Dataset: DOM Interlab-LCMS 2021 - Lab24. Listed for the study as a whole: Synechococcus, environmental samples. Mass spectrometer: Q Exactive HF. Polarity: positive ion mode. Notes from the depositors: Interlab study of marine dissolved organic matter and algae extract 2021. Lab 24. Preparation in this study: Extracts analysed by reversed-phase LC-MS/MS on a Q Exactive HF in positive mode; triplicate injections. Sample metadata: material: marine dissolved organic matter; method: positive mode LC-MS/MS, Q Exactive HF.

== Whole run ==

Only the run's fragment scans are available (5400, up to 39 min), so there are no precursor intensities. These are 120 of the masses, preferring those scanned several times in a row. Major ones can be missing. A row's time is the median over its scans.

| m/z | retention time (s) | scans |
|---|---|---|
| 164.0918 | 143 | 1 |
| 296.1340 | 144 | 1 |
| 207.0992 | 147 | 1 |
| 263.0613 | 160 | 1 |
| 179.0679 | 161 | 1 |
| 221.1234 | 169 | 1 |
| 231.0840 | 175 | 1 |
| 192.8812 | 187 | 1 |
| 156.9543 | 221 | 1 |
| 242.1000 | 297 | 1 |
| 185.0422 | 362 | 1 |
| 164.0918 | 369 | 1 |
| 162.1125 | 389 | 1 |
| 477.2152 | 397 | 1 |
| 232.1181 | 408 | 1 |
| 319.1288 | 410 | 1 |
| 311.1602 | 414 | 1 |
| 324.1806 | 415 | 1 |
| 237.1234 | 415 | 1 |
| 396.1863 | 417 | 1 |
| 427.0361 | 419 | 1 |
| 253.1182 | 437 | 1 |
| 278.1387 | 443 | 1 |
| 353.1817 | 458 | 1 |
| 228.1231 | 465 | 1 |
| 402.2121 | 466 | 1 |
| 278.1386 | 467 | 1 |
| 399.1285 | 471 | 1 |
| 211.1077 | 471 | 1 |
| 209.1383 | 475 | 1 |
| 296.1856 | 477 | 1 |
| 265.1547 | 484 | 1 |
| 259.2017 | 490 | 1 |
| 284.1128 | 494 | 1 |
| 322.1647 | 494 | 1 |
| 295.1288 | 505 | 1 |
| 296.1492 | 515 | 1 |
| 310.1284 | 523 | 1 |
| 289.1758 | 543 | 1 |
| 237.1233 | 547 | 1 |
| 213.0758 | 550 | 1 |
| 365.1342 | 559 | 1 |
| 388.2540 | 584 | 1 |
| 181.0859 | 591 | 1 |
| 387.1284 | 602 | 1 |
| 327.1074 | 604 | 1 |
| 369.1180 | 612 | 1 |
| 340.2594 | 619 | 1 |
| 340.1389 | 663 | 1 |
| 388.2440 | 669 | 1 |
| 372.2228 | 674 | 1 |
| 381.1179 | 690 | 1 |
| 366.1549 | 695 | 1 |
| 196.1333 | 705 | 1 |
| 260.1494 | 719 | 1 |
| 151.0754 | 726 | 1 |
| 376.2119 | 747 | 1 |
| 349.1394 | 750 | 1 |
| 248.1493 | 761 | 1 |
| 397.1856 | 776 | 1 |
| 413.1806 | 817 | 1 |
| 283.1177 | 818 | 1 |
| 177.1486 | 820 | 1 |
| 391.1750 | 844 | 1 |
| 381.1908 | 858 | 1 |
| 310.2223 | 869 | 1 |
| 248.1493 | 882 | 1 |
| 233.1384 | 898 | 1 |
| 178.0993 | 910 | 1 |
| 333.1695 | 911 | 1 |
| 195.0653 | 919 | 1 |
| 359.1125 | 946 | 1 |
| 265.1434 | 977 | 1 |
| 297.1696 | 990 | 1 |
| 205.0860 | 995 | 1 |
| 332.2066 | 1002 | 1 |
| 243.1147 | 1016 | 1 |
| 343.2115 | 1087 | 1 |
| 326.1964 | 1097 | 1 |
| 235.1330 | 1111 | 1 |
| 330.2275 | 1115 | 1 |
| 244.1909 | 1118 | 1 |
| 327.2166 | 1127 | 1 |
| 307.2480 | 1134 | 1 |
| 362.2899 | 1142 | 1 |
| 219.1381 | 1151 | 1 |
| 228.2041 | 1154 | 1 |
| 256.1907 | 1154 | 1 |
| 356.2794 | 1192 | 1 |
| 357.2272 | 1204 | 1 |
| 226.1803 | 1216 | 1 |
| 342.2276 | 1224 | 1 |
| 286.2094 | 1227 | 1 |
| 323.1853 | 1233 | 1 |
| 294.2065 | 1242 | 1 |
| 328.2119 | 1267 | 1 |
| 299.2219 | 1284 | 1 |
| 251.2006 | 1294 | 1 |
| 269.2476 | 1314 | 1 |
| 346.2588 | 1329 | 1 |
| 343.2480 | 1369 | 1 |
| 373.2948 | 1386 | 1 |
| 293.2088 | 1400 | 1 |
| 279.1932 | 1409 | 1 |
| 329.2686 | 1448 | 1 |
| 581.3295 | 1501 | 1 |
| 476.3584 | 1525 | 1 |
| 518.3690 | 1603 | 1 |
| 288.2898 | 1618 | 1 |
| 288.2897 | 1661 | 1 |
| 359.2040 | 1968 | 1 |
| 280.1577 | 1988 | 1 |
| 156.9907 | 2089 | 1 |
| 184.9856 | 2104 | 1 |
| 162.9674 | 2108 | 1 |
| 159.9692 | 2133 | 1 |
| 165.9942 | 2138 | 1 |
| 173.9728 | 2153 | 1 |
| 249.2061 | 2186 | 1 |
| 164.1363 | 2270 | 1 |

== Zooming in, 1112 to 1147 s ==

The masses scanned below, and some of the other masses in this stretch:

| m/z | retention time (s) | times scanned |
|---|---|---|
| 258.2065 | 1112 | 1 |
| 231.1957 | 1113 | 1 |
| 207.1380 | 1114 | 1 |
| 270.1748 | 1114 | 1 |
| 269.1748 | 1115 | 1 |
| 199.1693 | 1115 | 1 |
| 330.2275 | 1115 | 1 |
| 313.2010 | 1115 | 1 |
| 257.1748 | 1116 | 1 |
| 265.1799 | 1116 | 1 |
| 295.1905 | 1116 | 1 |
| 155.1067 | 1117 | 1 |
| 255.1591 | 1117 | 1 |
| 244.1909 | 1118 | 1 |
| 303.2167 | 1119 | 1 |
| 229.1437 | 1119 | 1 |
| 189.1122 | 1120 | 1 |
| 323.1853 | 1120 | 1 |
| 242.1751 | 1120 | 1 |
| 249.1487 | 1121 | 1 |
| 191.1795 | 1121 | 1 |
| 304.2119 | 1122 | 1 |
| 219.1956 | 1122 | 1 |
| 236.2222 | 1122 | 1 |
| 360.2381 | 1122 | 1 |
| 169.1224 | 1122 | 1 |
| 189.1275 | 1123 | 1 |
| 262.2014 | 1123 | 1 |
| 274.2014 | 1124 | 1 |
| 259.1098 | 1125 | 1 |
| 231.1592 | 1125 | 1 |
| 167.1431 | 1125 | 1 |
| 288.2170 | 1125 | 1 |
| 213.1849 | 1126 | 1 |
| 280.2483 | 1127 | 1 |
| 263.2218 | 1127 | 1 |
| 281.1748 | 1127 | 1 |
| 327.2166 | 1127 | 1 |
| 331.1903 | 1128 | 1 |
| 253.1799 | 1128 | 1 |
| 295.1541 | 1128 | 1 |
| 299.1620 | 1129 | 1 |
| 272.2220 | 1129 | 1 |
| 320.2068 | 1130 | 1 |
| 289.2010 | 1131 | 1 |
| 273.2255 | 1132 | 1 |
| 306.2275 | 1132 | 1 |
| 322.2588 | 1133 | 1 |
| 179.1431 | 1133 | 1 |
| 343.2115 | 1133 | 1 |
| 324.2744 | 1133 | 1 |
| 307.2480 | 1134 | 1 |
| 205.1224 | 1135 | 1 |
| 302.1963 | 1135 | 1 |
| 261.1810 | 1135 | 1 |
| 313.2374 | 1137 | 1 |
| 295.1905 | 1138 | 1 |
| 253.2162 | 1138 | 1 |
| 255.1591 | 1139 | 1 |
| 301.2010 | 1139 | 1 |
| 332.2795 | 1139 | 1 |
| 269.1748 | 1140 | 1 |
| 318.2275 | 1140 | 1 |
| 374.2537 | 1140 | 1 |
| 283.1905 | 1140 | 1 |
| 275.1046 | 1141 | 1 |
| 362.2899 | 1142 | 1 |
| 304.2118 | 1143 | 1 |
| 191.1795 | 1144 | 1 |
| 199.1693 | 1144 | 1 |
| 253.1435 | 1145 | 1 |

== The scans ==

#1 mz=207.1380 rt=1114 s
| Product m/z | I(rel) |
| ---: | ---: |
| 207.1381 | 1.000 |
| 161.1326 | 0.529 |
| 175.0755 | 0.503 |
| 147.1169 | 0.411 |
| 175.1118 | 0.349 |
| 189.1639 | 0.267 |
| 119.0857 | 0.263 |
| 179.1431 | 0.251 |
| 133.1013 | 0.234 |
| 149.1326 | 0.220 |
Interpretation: The ion is C13H19O2+. Estimated probability 1.00.
Fragment ions: 119.0857: C9H11+ (loss of C4H8O2); 133.1013: C10H13+ (loss of C3H6O2); 147.1169: C11H15+ (loss of C2H4O2); 149.1326: C11H17+ (loss of C2H2O2); 161.1326: C12H17+ (loss of CH2O2); 175.1118: C12H15O+ (loss of CH4O); 179.1431: C12H19O+ (loss of CO); 207.1381: C13H19O2+ precursor

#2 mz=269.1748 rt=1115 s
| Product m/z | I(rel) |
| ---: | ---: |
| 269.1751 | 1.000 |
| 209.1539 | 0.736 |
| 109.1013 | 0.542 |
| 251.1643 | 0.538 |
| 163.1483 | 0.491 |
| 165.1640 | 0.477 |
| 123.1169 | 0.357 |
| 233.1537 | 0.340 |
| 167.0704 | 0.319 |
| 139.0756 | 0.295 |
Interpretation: Ion C15H25O4+, likely [M+H]+ of C15H24O4; structure open. Estimated probability 0.80.
Fragment ions: 109.1013: C8H13+; 123.1169: C9H15+; 139.0756: C8H11O2+; 163.1483: C12H19+; 165.1640: C12H21+; 167.0704: C9H11O3+; 209.1539: C13H21O2+ (loss of C2H4O2); 233.1537: C15H21O2+ (loss of 2 H2O); 251.1643: C15H23O3+ (loss of H2O); 269.1751: C15H25O4+ precursor

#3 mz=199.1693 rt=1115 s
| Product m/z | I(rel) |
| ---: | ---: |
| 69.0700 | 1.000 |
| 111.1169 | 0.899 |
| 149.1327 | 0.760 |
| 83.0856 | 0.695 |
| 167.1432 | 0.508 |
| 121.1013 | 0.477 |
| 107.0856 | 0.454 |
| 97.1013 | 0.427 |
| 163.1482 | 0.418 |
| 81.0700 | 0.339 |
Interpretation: Ion C12H23O2+, likely [M+H]+ of C12H22O2; structure open. Estimated probability 0.90.
Fragment ions: 69.0700: C5H9+; 81.0700: C6H9+; 83.0856: C6H11+; 97.1013: C7H13+; 107.0856: C8H11+; 111.1169: C8H15+ (loss of C4H8O2); 121.1013: C9H13+; 149.1327: C11H17+; 163.1482: C12H19+ (loss of 2 H2O); 167.1432: C11H19O+ (loss of CH4O)

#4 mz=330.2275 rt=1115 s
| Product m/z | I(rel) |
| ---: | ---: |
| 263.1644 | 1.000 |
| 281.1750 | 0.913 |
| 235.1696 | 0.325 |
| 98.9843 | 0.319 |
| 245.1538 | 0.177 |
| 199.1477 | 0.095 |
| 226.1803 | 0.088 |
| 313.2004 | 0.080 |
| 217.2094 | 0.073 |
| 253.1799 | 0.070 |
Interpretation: Ion C17H32NO5+, likely [M+NH4]+ of C17H28O5; structure open. Estimated probability 0.98.
Fragment ions: 199.1477: C15H19+; 226.1803: C13H24NO2+; 235.1696: C15H23O2+; 245.1538: C16H21O2+; 253.1799: C15H25O3+ (loss of C2H7NO2); 263.1644: C16H23O3+; 281.1750: C16H25O4+; 313.2004: C17H29O5+ (loss of NH3)

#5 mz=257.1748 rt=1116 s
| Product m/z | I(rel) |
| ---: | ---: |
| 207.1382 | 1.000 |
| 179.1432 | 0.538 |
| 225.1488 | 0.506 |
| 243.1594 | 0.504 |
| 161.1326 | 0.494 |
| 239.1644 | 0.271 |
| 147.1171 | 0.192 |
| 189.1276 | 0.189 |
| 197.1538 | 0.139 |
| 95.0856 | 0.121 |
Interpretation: The ion is C14H25O4+. Estimated probability 1.00.
Fragment ions: 95.0856: C7H11+; 147.1171: C11H15+; 161.1326: C12H17+; 179.1432: C12H19O+ (loss of C2H6O3); 189.1276: C13H17O+; 197.1538: C12H21O2+ (loss of C2H4O2); 207.1382: C13H19O2+; 225.1488: C13H21O3+ (loss of CH4O); 239.1644: C14H23O3+ (loss of H2O); 243.1594: C13H23O4+ (loss of CH2)

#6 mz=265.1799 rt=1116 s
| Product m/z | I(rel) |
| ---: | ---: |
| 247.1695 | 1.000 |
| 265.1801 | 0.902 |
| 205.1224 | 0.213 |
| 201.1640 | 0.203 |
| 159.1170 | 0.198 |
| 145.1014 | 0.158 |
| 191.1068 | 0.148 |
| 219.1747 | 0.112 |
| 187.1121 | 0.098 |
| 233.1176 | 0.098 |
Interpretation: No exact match. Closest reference: parthenolide, C=C1C(=O)OC2C1CCC(C)=CCCC1(C)OC21 ([M+H]+ 249.1485), shifted by +16.0313 (+CH4). Ion C16H25O3+, neutral C16H24O3. The link is tentative.
Fragment ions: 145.1014: C11H13+; 159.1170: C12H15+; 187.1121: C13H15O+; 191.1068: C12H15O2+ (loss of C4H10O); 201.1640: C15H21+ (loss of CH2O2 + H2O); 205.1224: C13H17O2+ (loss of C3H8O); 219.1747: C15H23O+ (loss of CH2O2); 247.1695: C16H23O2+ (loss of H2O); 265.1801: C16H25O3+ precursor

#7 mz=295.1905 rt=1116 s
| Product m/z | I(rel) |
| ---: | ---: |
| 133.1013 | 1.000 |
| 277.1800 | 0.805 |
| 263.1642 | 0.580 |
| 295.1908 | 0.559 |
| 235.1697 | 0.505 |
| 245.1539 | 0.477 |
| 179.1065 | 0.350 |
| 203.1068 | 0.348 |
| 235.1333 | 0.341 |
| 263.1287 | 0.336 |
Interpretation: The ion is C17H27O4+. Estimated probability 1.00.
Fragment ions: 133.1013: C10H13+; 179.1065: C11H15O2+; 235.1333: C14H19O3+ (loss of C3H8O); 235.1697: C15H23O2+ (loss of C2H4O2); 245.1539: C16H21O2+; 263.1642: C16H23O3+ (loss of CH4O); 277.1800: C17H25O3+ (loss of H2O); 295.1908: C17H27O4+ precursor

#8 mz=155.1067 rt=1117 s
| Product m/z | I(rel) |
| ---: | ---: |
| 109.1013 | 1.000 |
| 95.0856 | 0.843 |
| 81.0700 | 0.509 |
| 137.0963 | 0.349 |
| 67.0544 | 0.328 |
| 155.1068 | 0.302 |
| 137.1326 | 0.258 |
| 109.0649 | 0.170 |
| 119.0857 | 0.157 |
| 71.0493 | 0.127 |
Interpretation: Ion C9H15O2+, likely [M+H]+ of C9H14O2; structure open. Estimated probability 0.82.
Structure candidates for C9H14O2 [M+H]+, most likely first: 5-pent-1-enyloxolan-2-one, CCCC=CC1CCC(=O)O1 (0.18); not listed (0.82)
Fragment ions: 67.0544: C5H7+ (loss of C4H8O2); 71.0493: C4H7O+ (loss of C5H8O); 81.0700: C6H9+ (loss of C3H6O2); 95.0856: C7H11+ (loss of C2H4O2); 109.0649: C7H9O+ (loss of C2H6O); 109.1013: C8H13+ (loss of CH2O2); 119.0857: C9H11+ (loss of 2 H2O); 137.0963: C9H13O+ (loss of H2O); 155.1068: C9H15O2+ precursor

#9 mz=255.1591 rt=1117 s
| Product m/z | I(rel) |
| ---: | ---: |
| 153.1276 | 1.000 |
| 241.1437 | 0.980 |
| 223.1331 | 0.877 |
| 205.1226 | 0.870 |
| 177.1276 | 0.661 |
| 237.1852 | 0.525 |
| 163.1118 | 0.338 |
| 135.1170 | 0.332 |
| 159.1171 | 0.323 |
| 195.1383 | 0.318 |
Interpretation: The ion is C14H23O4+. Estimated probability 1.00.
Fragment ions: 135.1170: C10H15+; 153.1276: C10H17O+; 159.1171: C12H15+; 163.1118: C11H15O+ (loss of C3H8O3); 177.1276: C12H17O+ (loss of C2H6O3); 195.1383: C12H19O2+ (loss of C2H4O2); 205.1226: C13H17O2+; 223.1331: C13H19O3+ (loss of CH4O); 241.1437: C13H21O4+ (loss of CH2)

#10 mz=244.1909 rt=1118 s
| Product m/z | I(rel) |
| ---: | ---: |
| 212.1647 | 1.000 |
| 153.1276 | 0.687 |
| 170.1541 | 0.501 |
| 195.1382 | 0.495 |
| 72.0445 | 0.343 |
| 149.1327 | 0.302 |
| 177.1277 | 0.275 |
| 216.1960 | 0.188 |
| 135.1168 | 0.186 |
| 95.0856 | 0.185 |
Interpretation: The ion is C13H26NO3+. Estimated probability 0.99.
Fragment ions: 95.0856: C7H11+; 135.1168: C10H15+; 149.1327: C11H17+; 153.1276: C10H17O+ (loss of C3H9NO2); 170.1541: C10H20NO+ (loss of C3H6O2); 177.1277: C12H17O+; 195.1382: C12H19O2+; 212.1647: C12H22NO2+ (loss of CH4O); 216.1960: C12H26NO2+ (loss of CO)

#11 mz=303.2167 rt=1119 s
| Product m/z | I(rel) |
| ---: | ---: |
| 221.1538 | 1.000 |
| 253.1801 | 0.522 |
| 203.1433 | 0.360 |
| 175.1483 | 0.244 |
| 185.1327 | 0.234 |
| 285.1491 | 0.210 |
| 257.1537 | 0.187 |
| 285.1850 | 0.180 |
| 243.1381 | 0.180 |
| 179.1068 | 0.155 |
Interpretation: Ion C16H31O5+, likely [M+H]+ of C16H30O5; structure open. Estimated probability 0.92.
Fragment ions: 175.1483: C13H19+; 185.1327: C14H17+; 203.1433: C14H19O+; 221.1538: C14H21O2+; 253.1801: C15H25O3+

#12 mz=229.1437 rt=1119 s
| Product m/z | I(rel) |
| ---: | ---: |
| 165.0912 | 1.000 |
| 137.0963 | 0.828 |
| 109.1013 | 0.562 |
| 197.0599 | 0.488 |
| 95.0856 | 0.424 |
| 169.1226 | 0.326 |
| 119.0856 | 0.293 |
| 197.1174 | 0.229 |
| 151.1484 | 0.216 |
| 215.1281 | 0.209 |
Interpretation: Ion C12H21O4+, likely [M+H]+ of C12H20O4; structure open. Estimated probability 0.95.
Fragment ions: 95.0856: C7H11+; 109.1013: C8H13+; 119.0856: C9H11+; 137.0963: C9H13O+ (loss of C3H8O3); 151.1484: C11H19+ (loss of CH2O4); 165.0912: C10H13O2+; 169.1226: C10H17O2+ (loss of C2H4O2); 197.1174: C11H17O3+ (loss of CH4O); 215.1281: C11H19O4+ (loss of CH2)

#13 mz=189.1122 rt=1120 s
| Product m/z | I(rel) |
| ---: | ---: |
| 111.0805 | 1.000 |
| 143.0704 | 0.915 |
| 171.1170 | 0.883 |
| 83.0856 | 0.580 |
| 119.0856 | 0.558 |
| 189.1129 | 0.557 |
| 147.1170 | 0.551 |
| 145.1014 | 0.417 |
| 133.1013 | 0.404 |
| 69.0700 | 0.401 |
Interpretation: Ion C9H17O4+, likely [M+H]+ of C9H16O4; structure open. Estimated probability 0.92.
Fragment ions: 69.0700: C5H9+; 83.0856: C6H11+; 111.0805: C7H11O+ (loss of C2H6O3); 143.0704: C7H11O3+ (loss of C2H6O); 189.1129: C9H17O4+ precursor

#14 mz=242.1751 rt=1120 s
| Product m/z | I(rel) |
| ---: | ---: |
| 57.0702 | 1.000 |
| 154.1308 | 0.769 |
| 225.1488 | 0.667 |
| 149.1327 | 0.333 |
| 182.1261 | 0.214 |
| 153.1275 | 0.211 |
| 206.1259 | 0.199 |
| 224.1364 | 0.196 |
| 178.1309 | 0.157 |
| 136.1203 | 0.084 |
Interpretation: Ion C13H24NO3+, likely [M+NH4]+ of C13H20O3; structure open. Estimated probability 0.96.
Fragment ions: 57.0702: C4H9+; 149.1327: C11H17+ (loss of C2H7NO3); 153.1275: C10H17O+ (loss of C3H7NO2); 225.1488: C13H21O3+ (loss of NH3)

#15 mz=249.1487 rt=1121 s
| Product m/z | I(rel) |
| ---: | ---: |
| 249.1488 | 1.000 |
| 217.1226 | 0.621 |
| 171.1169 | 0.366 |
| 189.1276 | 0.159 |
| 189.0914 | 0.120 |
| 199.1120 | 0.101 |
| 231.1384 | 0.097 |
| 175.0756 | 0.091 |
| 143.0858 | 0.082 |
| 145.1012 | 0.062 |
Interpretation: The ion is C15H21O3+. Estimated probability 1.00.
Fragment ions: 143.0858: C11H11+; 145.1012: C11H13+; 171.1169: C13H15+ (loss of C2H6O3); 175.0756: C11H11O2+ (loss of C4H10O); 189.0914: C12H13O2+ (loss of C3H8O); 189.1276: C13H17O+ (loss of C2H4O2); 199.1120: C14H15O+; 217.1226: C14H17O2+ (loss of CH4O); 231.1384: C15H19O2+ (loss of H2O); 249.1488: C15H21O3+ precursor

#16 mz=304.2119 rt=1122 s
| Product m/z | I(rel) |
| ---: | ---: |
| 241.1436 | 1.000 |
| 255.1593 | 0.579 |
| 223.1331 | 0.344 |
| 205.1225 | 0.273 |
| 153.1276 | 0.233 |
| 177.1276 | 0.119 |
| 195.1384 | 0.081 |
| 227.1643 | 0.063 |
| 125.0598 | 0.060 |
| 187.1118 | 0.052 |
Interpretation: The ion is C15H30NO5+. Estimated probability 1.00.
Fragment ions: 125.0598: C7H9O2+; 153.1276: C10H17O+; 177.1276: C12H17O+; 187.1118: C13H15O+; 195.1384: C12H19O2+; 205.1225: C13H17O2+; 223.1331: C13H19O3+; 227.1643: C13H23O3+ (loss of C2H7NO2); 241.1436: C13H21O4+; 255.1593: C14H23O4+

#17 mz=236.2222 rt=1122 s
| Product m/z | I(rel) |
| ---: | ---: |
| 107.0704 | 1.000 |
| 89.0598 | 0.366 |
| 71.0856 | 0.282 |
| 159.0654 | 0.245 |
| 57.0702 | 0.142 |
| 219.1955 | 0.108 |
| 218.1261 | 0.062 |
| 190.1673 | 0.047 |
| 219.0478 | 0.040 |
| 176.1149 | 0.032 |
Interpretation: Ion C12H30NO3+, likely [M+NH4]+ of C12H26O3; structure open. Estimated probability 0.99. Likely class: Organooxygen compounds.
Structure candidates for C12H26O3 [M+NH4]+, most likely first: 2-(2-octoxyethoxy)ethanol, CCCCCCCCOCCOCCO (0.18); not listed (0.82)
Fragment ions: 57.0702: C4H9+; 71.0856: C5H11+; 107.0704: C4H11O3+; 219.1955: C12H27O3+ (loss of NH3)

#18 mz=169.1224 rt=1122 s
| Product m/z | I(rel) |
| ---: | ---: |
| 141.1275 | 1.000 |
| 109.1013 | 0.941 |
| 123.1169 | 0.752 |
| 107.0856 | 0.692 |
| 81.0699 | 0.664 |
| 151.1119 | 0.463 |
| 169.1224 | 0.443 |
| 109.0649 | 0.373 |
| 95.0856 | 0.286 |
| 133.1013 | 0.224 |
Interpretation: The ion is C10H17O2+. Estimated probability 1.00.
Fragment ions: 81.0699: C6H9+ (loss of C4H8O2); 95.0856: C7H11+ (loss of C3H6O2); 107.0856: C8H11+ (loss of C2H6O2); 109.0649: C7H9O+ (loss of C3H8O); 109.1013: C8H13+ (loss of C2H4O2); 123.1169: C9H15+ (loss of CH2O2); 133.1013: C10H13+ (loss of 2 H2O); 141.1275: C9H17O+ (loss of CO); 151.1119: C10H15O+ (loss of H2O); 169.1224: C10H17O2+ precursor

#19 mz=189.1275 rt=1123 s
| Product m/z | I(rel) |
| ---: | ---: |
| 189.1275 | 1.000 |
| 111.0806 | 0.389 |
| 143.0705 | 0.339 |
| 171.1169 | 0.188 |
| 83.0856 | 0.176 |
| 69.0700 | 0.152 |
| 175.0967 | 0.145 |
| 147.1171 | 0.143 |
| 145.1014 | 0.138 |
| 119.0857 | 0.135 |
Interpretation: The ion is C13H17O+. Estimated probability 1.00.
Fragment ions: 69.0700: C5H9+; 83.0856: C6H11+; 111.0806: C7H11O+ (loss of C6H6); 119.0857: C9H11+ (loss of C4H6O); 145.1014: C11H13+ (loss of C2H4O); 147.1171: C11H15+ (loss of C2H2O); 171.1169: C13H15+ (loss of H2O); 189.1275: C13H17O+ precursor

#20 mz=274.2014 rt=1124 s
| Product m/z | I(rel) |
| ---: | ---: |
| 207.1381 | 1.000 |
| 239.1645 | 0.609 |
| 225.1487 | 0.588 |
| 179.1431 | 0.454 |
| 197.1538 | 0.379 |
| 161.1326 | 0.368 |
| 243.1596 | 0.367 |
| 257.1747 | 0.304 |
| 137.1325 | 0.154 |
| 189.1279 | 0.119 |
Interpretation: The ion is C14H28NO4+. Estimated probability 1.00.
Fragment ions: 137.1325: C10H17+; 161.1326: C12H17+; 179.1431: C12H19O+; 189.1279: C13H17O+; 197.1538: C12H21O2+ (loss of C2H7NO2); 207.1381: C13H19O2+; 225.1487: C13H21O3+; 239.1645: C14H23O3+ (loss of H2O + NH3); 243.1596: C13H23O4+ (loss of CH5N); 257.1747: C14H25O4+ (loss of NH3)

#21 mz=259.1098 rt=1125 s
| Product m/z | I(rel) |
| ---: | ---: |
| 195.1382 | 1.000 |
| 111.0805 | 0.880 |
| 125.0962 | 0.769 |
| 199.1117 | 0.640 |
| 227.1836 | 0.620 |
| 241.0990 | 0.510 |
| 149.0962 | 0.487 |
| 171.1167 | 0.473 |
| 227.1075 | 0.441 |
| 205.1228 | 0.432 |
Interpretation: The ion is C14H20KO2+. This ion alone may not settle the call. Estimated probability 0.94.
Fragment ions: 111.0805: C7H11O+; 125.0962: C8H13O+; 149.0962: C10H13O+; 171.1167: C13H15+; 195.1382: C12H19O2+ (loss of C2HK); 205.1228: C13H17O2+ (loss of CH3K); 241.0990: C14H18KO+ (loss of H2O)

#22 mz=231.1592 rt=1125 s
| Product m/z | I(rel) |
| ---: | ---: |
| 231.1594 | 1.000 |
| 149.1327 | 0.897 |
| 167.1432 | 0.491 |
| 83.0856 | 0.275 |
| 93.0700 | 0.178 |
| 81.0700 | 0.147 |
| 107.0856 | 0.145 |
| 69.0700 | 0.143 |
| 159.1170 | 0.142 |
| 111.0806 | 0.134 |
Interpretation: The ion is C12H23O4+. Possibly formed in the source. Estimated probability 1.00.
Fragment ions: 69.0700: C5H9+; 81.0700: C6H9+; 83.0856: C6H11+; 93.0700: C7H9+; 107.0856: C8H11+; 111.0806: C7H11O+; 149.1327: C11H17+; 159.1170: C12H15+; 167.1432: C11H19O+ (loss of CH2O2 + H2O); 231.1594: C12H23O4+ precursor

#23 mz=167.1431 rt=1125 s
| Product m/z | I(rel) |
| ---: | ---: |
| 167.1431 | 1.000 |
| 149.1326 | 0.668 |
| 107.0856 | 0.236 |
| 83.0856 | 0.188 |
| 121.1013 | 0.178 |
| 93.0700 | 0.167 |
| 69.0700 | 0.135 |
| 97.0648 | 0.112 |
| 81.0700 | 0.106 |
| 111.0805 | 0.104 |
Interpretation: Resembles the [M+H-2H2O]+ spectrum of 12-Hydroxy lauric acid (O=C(O)CCCCCCCCCCCO, m/z 181.1587); the precursor differs by -CH2. Ion formula C11H19O+. The formula is firmer than the structure.
Fragment ions: 69.0700: C5H9+ (loss of C6H10O); 81.0700: C6H9+ (loss of C5H10O); 83.0856: C6H11+ (loss of C5H8O); 93.0700: C7H9+ (loss of C4H10O); 97.0648: C6H9O+ (loss of C5H10); 107.0856: C8H11+ (loss of C3H8O); 111.0805: C7H11O+ (loss of C4H8); 121.1013: C9H13+ (loss of C2H6O); 149.1326: C11H17+ (loss of H2O); 167.1431: C11H19O+ precursor

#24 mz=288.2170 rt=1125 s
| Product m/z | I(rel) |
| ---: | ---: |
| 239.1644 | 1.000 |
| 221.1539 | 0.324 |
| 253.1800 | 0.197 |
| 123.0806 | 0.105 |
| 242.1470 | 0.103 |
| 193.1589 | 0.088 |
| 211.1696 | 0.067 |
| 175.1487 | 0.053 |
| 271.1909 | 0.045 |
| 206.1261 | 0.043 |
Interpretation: Ion C15H30NO4+, likely [M+NH4]+ of C15H26O4; structure open. Estimated probability 0.98.
Fragment ions: 123.0806: C8H11O+; 175.1487: C13H19+; 193.1589: C13H21O+; 211.1696: C13H23O2+ (loss of C2H7NO2); 221.1539: C14H21O2+; 239.1644: C14H23O3+; 253.1800: C15H25O3+ (loss of H2O + NH3); 271.1909: C15H27O4+ (loss of NH3)

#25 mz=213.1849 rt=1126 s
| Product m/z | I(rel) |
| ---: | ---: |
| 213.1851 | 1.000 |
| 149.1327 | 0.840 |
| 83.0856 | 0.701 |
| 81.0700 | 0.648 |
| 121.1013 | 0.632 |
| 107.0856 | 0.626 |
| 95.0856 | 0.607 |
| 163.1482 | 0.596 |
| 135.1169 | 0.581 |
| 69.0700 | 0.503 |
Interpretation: The ion is C13H25O2+. Estimated probability 1.00.
Fragment ions: 69.0700: C5H9+; 81.0700: C6H9+; 83.0856: C6H11+; 95.0856: C7H11+; 107.0856: C8H11+; 135.1169: C10H15+; 149.1327: C11H17+; 163.1482: C12H19+; 213.1851: C13H25O2+ precursor

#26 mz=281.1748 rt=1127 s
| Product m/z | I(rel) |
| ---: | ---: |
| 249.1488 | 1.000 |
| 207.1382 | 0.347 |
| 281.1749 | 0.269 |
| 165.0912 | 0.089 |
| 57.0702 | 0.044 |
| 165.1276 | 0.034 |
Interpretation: The ion is C16H25O4+. Estimated probability 1.00.
Fragment ions: 57.0702: C4H9+; 165.0912: C10H13O2+; 207.1382: C13H19O2+ (loss of C3H6O2); 249.1488: C15H21O3+ (loss of CH4O); 281.1749: C16H25O4+ precursor

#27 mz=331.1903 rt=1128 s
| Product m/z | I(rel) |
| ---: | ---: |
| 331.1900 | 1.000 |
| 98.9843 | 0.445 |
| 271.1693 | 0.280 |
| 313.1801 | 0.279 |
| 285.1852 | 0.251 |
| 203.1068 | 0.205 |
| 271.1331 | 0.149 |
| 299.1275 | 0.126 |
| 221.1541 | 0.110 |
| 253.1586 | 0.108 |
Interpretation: The ion is C20H27O4+. Estimated probability 1.00.
Fragment ions: 203.1068: C13H15O2+; 221.1541: C14H21O2+; 253.1586: C18H21O+ (loss of C2H6O3); 271.1331: C17H19O3+ (loss of C3H8O); 271.1693: C18H23O2+ (loss of C2H4O2); 285.1852: C19H25O2+ (loss of CH2O2); 313.1801: C20H25O3+ (loss of H2O); 331.1900: C20H27O4+ precursor

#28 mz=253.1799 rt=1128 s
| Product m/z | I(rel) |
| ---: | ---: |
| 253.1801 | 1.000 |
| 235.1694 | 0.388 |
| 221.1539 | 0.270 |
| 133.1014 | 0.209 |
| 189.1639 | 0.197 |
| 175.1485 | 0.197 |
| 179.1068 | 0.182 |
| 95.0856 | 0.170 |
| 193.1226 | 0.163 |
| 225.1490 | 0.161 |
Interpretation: The ion is C15H25O3+. Estimated probability 0.99.
Fragment ions: 95.0856: C7H11+; 133.1014: C10H13+; 175.1485: C13H19+ (loss of C2H6O3); 179.1068: C11H15O2+ (loss of C4H10O); 189.1639: C14H21+ (loss of CH2O2 + H2O); 193.1226: C12H17O2+ (loss of C3H8O); 221.1539: C14H21O2+ (loss of CH4O); 225.1490: C13H21O3+ (loss of C2H4); 235.1694: C15H23O2+ (loss of H2O); 253.1801: C15H25O3+ precursor

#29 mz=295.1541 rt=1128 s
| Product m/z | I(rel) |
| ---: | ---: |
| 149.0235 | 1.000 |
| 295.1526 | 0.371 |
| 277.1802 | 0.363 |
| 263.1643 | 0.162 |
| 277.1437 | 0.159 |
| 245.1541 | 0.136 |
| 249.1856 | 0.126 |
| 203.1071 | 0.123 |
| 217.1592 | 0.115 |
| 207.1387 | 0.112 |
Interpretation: The ion is C16H23O5+. This ion alone may not settle the call. Estimated probability 0.98.
Fragment ions: 149.0235: C8H5O3+; 203.1071: C13H15O2+ (loss of C3H8O3); 207.1387: C13H19O2+ (loss of C3H4O3); 217.1592: C15H21O+ (loss of CH2O4); 277.1437: C16H21O4+ (loss of H2O); 295.1526: C16H23O5+ precursor

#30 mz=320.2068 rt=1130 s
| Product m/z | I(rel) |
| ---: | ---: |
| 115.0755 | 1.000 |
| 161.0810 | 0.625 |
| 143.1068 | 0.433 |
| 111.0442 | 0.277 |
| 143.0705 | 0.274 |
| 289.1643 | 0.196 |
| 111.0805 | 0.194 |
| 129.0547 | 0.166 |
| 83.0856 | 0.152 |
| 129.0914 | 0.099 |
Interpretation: The ion is C15H30NO6+. Estimated probability 1.00.
Fragment ions: 83.0856: C6H11+; 111.0442: C6H7O2+; 111.0805: C7H11O+; 115.0755: C6H11O2+; 129.0547: C6H9O3+; 129.0914: C7H13O2+; 143.0705: C7H11O3+; 143.1068: C8H15O2+; 161.0810: C7H13O4+; 289.1643: C14H25O6+ (loss of CH5N)

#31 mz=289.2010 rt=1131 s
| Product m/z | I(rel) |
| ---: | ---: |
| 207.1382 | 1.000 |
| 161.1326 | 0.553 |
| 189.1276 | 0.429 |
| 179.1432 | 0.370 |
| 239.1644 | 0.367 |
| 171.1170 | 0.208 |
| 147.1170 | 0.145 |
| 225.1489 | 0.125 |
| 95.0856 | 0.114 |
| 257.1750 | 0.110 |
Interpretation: Ion C15H29O5+, likely [M+H]+ of C15H28O5; structure open. Estimated probability 0.99.
Fragment ions: 95.0856: C7H11+; 147.1170: C11H15+; 161.1326: C12H17+; 171.1170: C13H15+; 179.1432: C12H19O+; 189.1276: C13H17O+; 207.1382: C13H19O2+; 225.1489: C13H21O3+; 239.1644: C14H23O3+; 257.1750: C14H25O4+ (loss of CH4O)

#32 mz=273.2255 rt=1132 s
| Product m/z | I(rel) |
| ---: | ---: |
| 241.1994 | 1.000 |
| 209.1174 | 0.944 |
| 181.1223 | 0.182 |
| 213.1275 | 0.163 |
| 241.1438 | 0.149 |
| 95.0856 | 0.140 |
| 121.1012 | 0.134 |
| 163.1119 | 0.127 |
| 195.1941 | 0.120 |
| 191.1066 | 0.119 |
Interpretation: The ion is C15H30NO3+. The selected precursor is its M+1 isotope peak.

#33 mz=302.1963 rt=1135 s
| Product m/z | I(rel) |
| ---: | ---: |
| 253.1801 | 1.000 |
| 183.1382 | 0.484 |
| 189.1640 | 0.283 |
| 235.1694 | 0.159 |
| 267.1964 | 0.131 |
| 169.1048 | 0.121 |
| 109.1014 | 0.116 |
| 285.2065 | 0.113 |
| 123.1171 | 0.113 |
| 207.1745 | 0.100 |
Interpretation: Ion C15H28NO5+, likely [M+NH4]+ of C15H24O5; structure open.

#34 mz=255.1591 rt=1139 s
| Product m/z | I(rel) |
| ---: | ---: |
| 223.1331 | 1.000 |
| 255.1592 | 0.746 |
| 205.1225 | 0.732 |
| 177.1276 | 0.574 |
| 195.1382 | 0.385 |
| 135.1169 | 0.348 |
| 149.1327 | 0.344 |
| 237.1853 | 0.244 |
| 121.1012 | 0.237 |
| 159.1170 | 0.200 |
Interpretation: The ion is C14H23O4+. Estimated probability 1.00.
Fragment ions: 121.1012: C9H13+; 135.1169: C10H15+; 149.1327: C11H17+; 159.1170: C12H15+; 177.1276: C12H17O+ (loss of C2H6O3); 195.1382: C12H19O2+ (loss of C2H4O2); 205.1225: C13H17O2+; 223.1331: C13H19O3+ (loss of CH4O); 255.1592: C14H23O4+ precursor

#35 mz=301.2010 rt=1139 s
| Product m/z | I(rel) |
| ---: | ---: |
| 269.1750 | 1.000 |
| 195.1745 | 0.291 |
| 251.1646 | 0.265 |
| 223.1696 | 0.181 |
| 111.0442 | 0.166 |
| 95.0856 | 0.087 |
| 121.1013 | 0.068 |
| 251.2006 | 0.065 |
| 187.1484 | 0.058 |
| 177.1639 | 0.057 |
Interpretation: Ion C16H29O5+, likely [M+H]+ of C16H28O5; structure open. Estimated probability 0.90.
Fragment ions: 95.0856: C7H11+; 111.0442: C6H7O2+; 121.1013: C9H13+; 177.1639: C13H21+; 187.1484: C14H19+; 195.1745: C13H23O+; 223.1696: C14H23O2+ (loss of C2H6O3); 251.1646: C15H23O3+; 269.1750: C15H25O4+ (loss of CH4O)

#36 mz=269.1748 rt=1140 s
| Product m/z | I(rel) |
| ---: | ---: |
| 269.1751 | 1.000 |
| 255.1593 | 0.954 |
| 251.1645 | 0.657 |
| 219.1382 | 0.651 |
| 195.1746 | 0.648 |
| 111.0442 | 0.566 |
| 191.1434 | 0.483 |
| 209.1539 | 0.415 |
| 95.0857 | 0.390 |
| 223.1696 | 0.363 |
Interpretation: The ion is C15H25O4+. Estimated probability 1.00.
Fragment ions: 95.0857: C7H11+; 111.0442: C6H7O2+; 191.1434: C13H19O+ (loss of C2H6O3); 195.1746: C13H23O+ (loss of C2H2O3); 209.1539: C13H21O2+ (loss of C2H4O2); 219.1382: C14H19O2+; 223.1696: C14H23O2+ (loss of CH2O2); 251.1645: C15H23O3+ (loss of H2O); 255.1593: C14H23O4+ (loss of CH2); 269.1751: C15H25O4+ precursor

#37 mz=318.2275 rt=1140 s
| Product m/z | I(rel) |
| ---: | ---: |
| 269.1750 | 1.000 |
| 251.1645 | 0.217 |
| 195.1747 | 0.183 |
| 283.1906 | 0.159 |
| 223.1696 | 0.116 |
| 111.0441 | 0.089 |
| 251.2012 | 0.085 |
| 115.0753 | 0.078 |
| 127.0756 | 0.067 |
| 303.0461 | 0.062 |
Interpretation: Ion C16H32NO5+, likely [M+NH4]+ of C16H28O5; structure open. Estimated probability 0.96.
Fragment ions: 111.0441: C6H7O2+; 115.0753: C6H11O2+; 127.0756: C7H11O2+; 195.1747: C13H23O+; 223.1696: C14H23O2+; 251.1645: C15H23O3+; 269.1750: C15H25O4+; 283.1906: C16H27O4+ (loss of H2O + NH3)

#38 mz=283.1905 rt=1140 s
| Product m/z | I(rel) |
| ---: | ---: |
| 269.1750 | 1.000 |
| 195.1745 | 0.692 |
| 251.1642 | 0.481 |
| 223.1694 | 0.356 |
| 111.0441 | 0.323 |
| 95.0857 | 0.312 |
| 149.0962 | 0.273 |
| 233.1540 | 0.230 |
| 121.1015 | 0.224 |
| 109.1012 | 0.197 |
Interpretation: The ion is C16H27O4+. Estimated probability 0.99.
Fragment ions: 95.0857: C7H11+; 109.1012: C8H13+; 111.0441: C6H7O2+; 121.1015: C9H13+; 149.0962: C10H13O+; 195.1745: C13H23O+ (loss of C3H4O3); 223.1694: C14H23O2+ (loss of C2H4O2); 233.1540: C15H21O2+; 251.1642: C15H23O3+ (loss of CH4O); 269.1750: C15H25O4+ (loss of CH2)

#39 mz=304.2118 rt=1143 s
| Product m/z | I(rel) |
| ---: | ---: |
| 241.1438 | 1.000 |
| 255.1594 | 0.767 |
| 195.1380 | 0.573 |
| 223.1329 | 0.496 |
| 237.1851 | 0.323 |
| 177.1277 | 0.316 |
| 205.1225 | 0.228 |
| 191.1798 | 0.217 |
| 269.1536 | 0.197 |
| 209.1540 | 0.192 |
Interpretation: The ion is C15H30NO5+. Estimated probability 0.99.
Fragment ions: 177.1277: C12H17O+; 191.1798: C14H23+; 195.1380: C12H19O2+; 205.1225: C13H17O2+; 209.1540: C13H21O2+; 223.1329: C13H19O3+; 241.1438: C13H21O4+; 255.1594: C14H23O4+

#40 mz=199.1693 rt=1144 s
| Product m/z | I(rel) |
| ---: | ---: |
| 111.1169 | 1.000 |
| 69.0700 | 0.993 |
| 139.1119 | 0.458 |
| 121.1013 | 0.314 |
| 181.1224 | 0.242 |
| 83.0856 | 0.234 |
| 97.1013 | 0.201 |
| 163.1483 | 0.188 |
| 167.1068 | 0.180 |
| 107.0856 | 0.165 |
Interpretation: The ion is C12H23O2+. Possibly formed in the source. Estimated probability 1.00.
Fragment ions: 69.0700: C5H9+; 83.0856: C6H11+; 97.1013: C7H13+; 107.0856: C8H11+; 111.1169: C8H15+ (loss of C4H8O2); 121.1013: C9H13+; 139.1119: C9H15O+ (loss of C3H8O); 163.1483: C12H19+ (loss of 2 H2O)

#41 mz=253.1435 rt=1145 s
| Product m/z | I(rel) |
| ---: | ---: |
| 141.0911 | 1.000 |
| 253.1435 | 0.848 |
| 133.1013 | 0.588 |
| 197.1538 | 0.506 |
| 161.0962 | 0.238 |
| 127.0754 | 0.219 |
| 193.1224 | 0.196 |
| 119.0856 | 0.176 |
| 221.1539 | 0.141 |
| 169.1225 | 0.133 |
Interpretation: The ion is C14H21O4+. Possibly formed in the source. Estimated probability 0.97.
Fragment ions: 119.0856: C9H11+; 127.0754: C7H11O2+; 133.1013: C10H13+; 141.0911: C8H13O2+; 161.0962: C11H13O+ (loss of C3H8O3); 169.1225: C10H17O2+ (loss of C4H4O2); 193.1224: C12H17O2+ (loss of C2H4O2); 197.1538: C12H21O2+ (loss of C2O2); 253.1435: C14H21O4+ precursor

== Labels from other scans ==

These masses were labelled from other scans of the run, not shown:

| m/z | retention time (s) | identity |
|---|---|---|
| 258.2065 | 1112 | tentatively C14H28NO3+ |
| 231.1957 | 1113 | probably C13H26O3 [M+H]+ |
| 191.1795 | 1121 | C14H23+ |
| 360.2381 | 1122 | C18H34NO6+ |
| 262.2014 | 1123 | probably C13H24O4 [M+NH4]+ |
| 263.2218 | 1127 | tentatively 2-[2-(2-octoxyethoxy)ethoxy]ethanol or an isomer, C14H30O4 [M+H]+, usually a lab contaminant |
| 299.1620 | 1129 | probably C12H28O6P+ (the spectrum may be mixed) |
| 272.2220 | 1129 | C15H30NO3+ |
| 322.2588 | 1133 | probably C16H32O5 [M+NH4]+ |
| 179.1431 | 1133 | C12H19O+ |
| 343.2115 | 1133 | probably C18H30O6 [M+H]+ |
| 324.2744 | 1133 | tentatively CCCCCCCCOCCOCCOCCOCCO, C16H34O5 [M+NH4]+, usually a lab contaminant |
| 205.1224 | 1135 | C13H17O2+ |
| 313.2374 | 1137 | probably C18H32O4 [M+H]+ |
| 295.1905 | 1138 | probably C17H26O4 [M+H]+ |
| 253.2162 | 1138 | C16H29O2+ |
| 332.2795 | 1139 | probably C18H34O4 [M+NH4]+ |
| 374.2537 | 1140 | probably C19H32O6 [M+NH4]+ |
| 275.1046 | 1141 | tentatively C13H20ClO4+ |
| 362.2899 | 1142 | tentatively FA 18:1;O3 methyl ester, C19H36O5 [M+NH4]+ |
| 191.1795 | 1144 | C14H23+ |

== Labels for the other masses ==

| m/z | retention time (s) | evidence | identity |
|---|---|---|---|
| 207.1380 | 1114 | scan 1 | C13H19O2+ |
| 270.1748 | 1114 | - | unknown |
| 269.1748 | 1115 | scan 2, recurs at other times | probably C15H24O4 [M+H]+ (perhaps background, or a peak's tail) |
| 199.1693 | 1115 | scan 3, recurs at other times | probably C12H22O2 [M+H]+ (perhaps background, or a peak's tail) |
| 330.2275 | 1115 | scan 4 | probably C17H28O5 [M+NH4]+ |
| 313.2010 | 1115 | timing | probably [M+H]+ of the molecule that gives 330.2275 (C17H28O5) |
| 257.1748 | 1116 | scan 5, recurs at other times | C14H25O4+ (perhaps background, or a peak's tail) |
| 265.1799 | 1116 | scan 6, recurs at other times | probably C16H24O3 [M+H]+ (perhaps background, or a peak's tail) |
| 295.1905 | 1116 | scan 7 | C17H27O4+ |
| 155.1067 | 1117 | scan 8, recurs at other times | probably C9H14O2 [M+H]+ (perhaps background, or a peak's tail) |
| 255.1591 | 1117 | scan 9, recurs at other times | C14H23O4+ (perhaps background, or a peak's tail) |
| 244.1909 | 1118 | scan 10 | C13H26NO3+ |
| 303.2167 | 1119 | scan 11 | probably C16H30O5 [M+H]+ |
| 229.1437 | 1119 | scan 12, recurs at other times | probably C12H20O4 [M+H]+ (perhaps background, or a peak's tail) |
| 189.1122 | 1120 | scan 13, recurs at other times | probably C9H16O4 [M+H]+ (perhaps background, or a peak's tail) |
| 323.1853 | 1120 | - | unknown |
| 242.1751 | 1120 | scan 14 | probably C13H20O3 [M+NH4]+ |
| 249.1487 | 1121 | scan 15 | C15H21O3+ |
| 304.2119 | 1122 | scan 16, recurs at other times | C15H30NO5+ (perhaps background, or a peak's tail) |
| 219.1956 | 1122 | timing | probably [M+H]+ of the molecule that gives 236.2222 (C12H26O3) |
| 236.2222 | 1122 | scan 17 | probably C12H26O3 [M+NH4]+ |
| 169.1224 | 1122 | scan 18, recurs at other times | C10H17O2+ (perhaps background, or a peak's tail) |
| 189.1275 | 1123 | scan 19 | C13H17O+ |
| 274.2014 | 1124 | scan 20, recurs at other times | C14H28NO4+ (perhaps background, or a peak's tail) |
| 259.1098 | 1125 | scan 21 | probably C14H20KO2+ |
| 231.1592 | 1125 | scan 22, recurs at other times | C12H23O4+ (perhaps background, or a peak's tail) |
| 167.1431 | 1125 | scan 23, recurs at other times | C11H19O+ (perhaps background, or a peak's tail) |
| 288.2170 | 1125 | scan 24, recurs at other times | probably C15H26O4 [M+NH4]+ (perhaps background, or a peak's tail) |
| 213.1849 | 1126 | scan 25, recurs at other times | C13H25O2+ (perhaps background, or a peak's tail) |
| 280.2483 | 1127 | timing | probably [M+NH4]+ of the molecule that gives 263.2218 (tentatively 2-[2-(2-octoxyethoxy)ethoxy]ethanol or an isomer), usually a lab contaminant |
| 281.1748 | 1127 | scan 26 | C16H25O4+ |
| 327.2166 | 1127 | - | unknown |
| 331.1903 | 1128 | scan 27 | C20H27O4+ |
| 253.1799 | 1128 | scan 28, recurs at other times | C15H25O3+ (perhaps background, or a peak's tail) |
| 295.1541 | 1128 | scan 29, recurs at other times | probably C16H23O5+ (perhaps background, or a peak's tail) |
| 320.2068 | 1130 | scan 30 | C15H30NO6+ |
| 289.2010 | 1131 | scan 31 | probably C15H28O5 [M+H]+ |
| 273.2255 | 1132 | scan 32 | perhaps an isotope peak of C15H30NO3+ |
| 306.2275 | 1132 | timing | probably [M+NH4]+ of the molecule that gives 289.2010 (C15H28O5) |
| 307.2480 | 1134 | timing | probably [M+H]+ of the molecule that gives 324.2744 (tentatively CCCCCCCCOCCOCCOCCOCCO), usually a lab contaminant |
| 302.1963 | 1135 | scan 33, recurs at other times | probably C15H24O5 [M+NH4]+ (perhaps background, or a peak's tail) |
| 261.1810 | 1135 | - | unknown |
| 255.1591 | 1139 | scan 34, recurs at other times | C14H23O4+ (perhaps background, or a peak's tail) |
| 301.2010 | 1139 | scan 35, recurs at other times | probably C16H28O5 [M+H]+ (perhaps background, or a peak's tail) |
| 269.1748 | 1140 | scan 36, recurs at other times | C15H25O4+ (perhaps background, or a peak's tail) |
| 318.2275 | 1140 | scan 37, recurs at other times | probably C16H28O5 [M+NH4]+ (perhaps background, or a peak's tail) |
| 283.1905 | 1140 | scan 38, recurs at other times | C16H27O4+ (perhaps background, or a peak's tail) |
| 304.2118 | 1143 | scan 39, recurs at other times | C15H30NO5+ (perhaps background, or a peak's tail) |
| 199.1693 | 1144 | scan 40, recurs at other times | C12H23O2+ (perhaps background, or a peak's tail) |
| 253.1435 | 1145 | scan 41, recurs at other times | C14H21O4+ (perhaps background, or a peak's tail) |

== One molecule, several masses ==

- At 1115 s, 2 masses probably come from one molecule, C17H28O5: 330.2275 [M+NH4]+ and 313.2010 [M+H]+.
- At 1122 s, 2 masses probably come from one molecule, C12H26O3: 236.2222 [M+NH4]+ and 219.1956 [M+H]+.
- At 1127 s, 2 masses probably come from one molecule, tentatively 2-[2-(2-octoxyethoxy)ethoxy]ethanol or an isomer (C14H30O4), usually a lab contaminant: 263.2218 [M+H]+ and 280.2483 [M+NH4]+.
- At 1131 s, 2 masses probably come from one molecule, C15H28O5: 289.2010 [M+H]+ and 306.2275 [M+NH4]+.
- At 1133 s, 2 masses probably come from one molecule, tentatively CCCCCCCCOCCOCCOCCOCCO (C16H34O5), usually a lab contaminant: 324.2744 [M+NH4]+ and 307.2480 [M+H]+.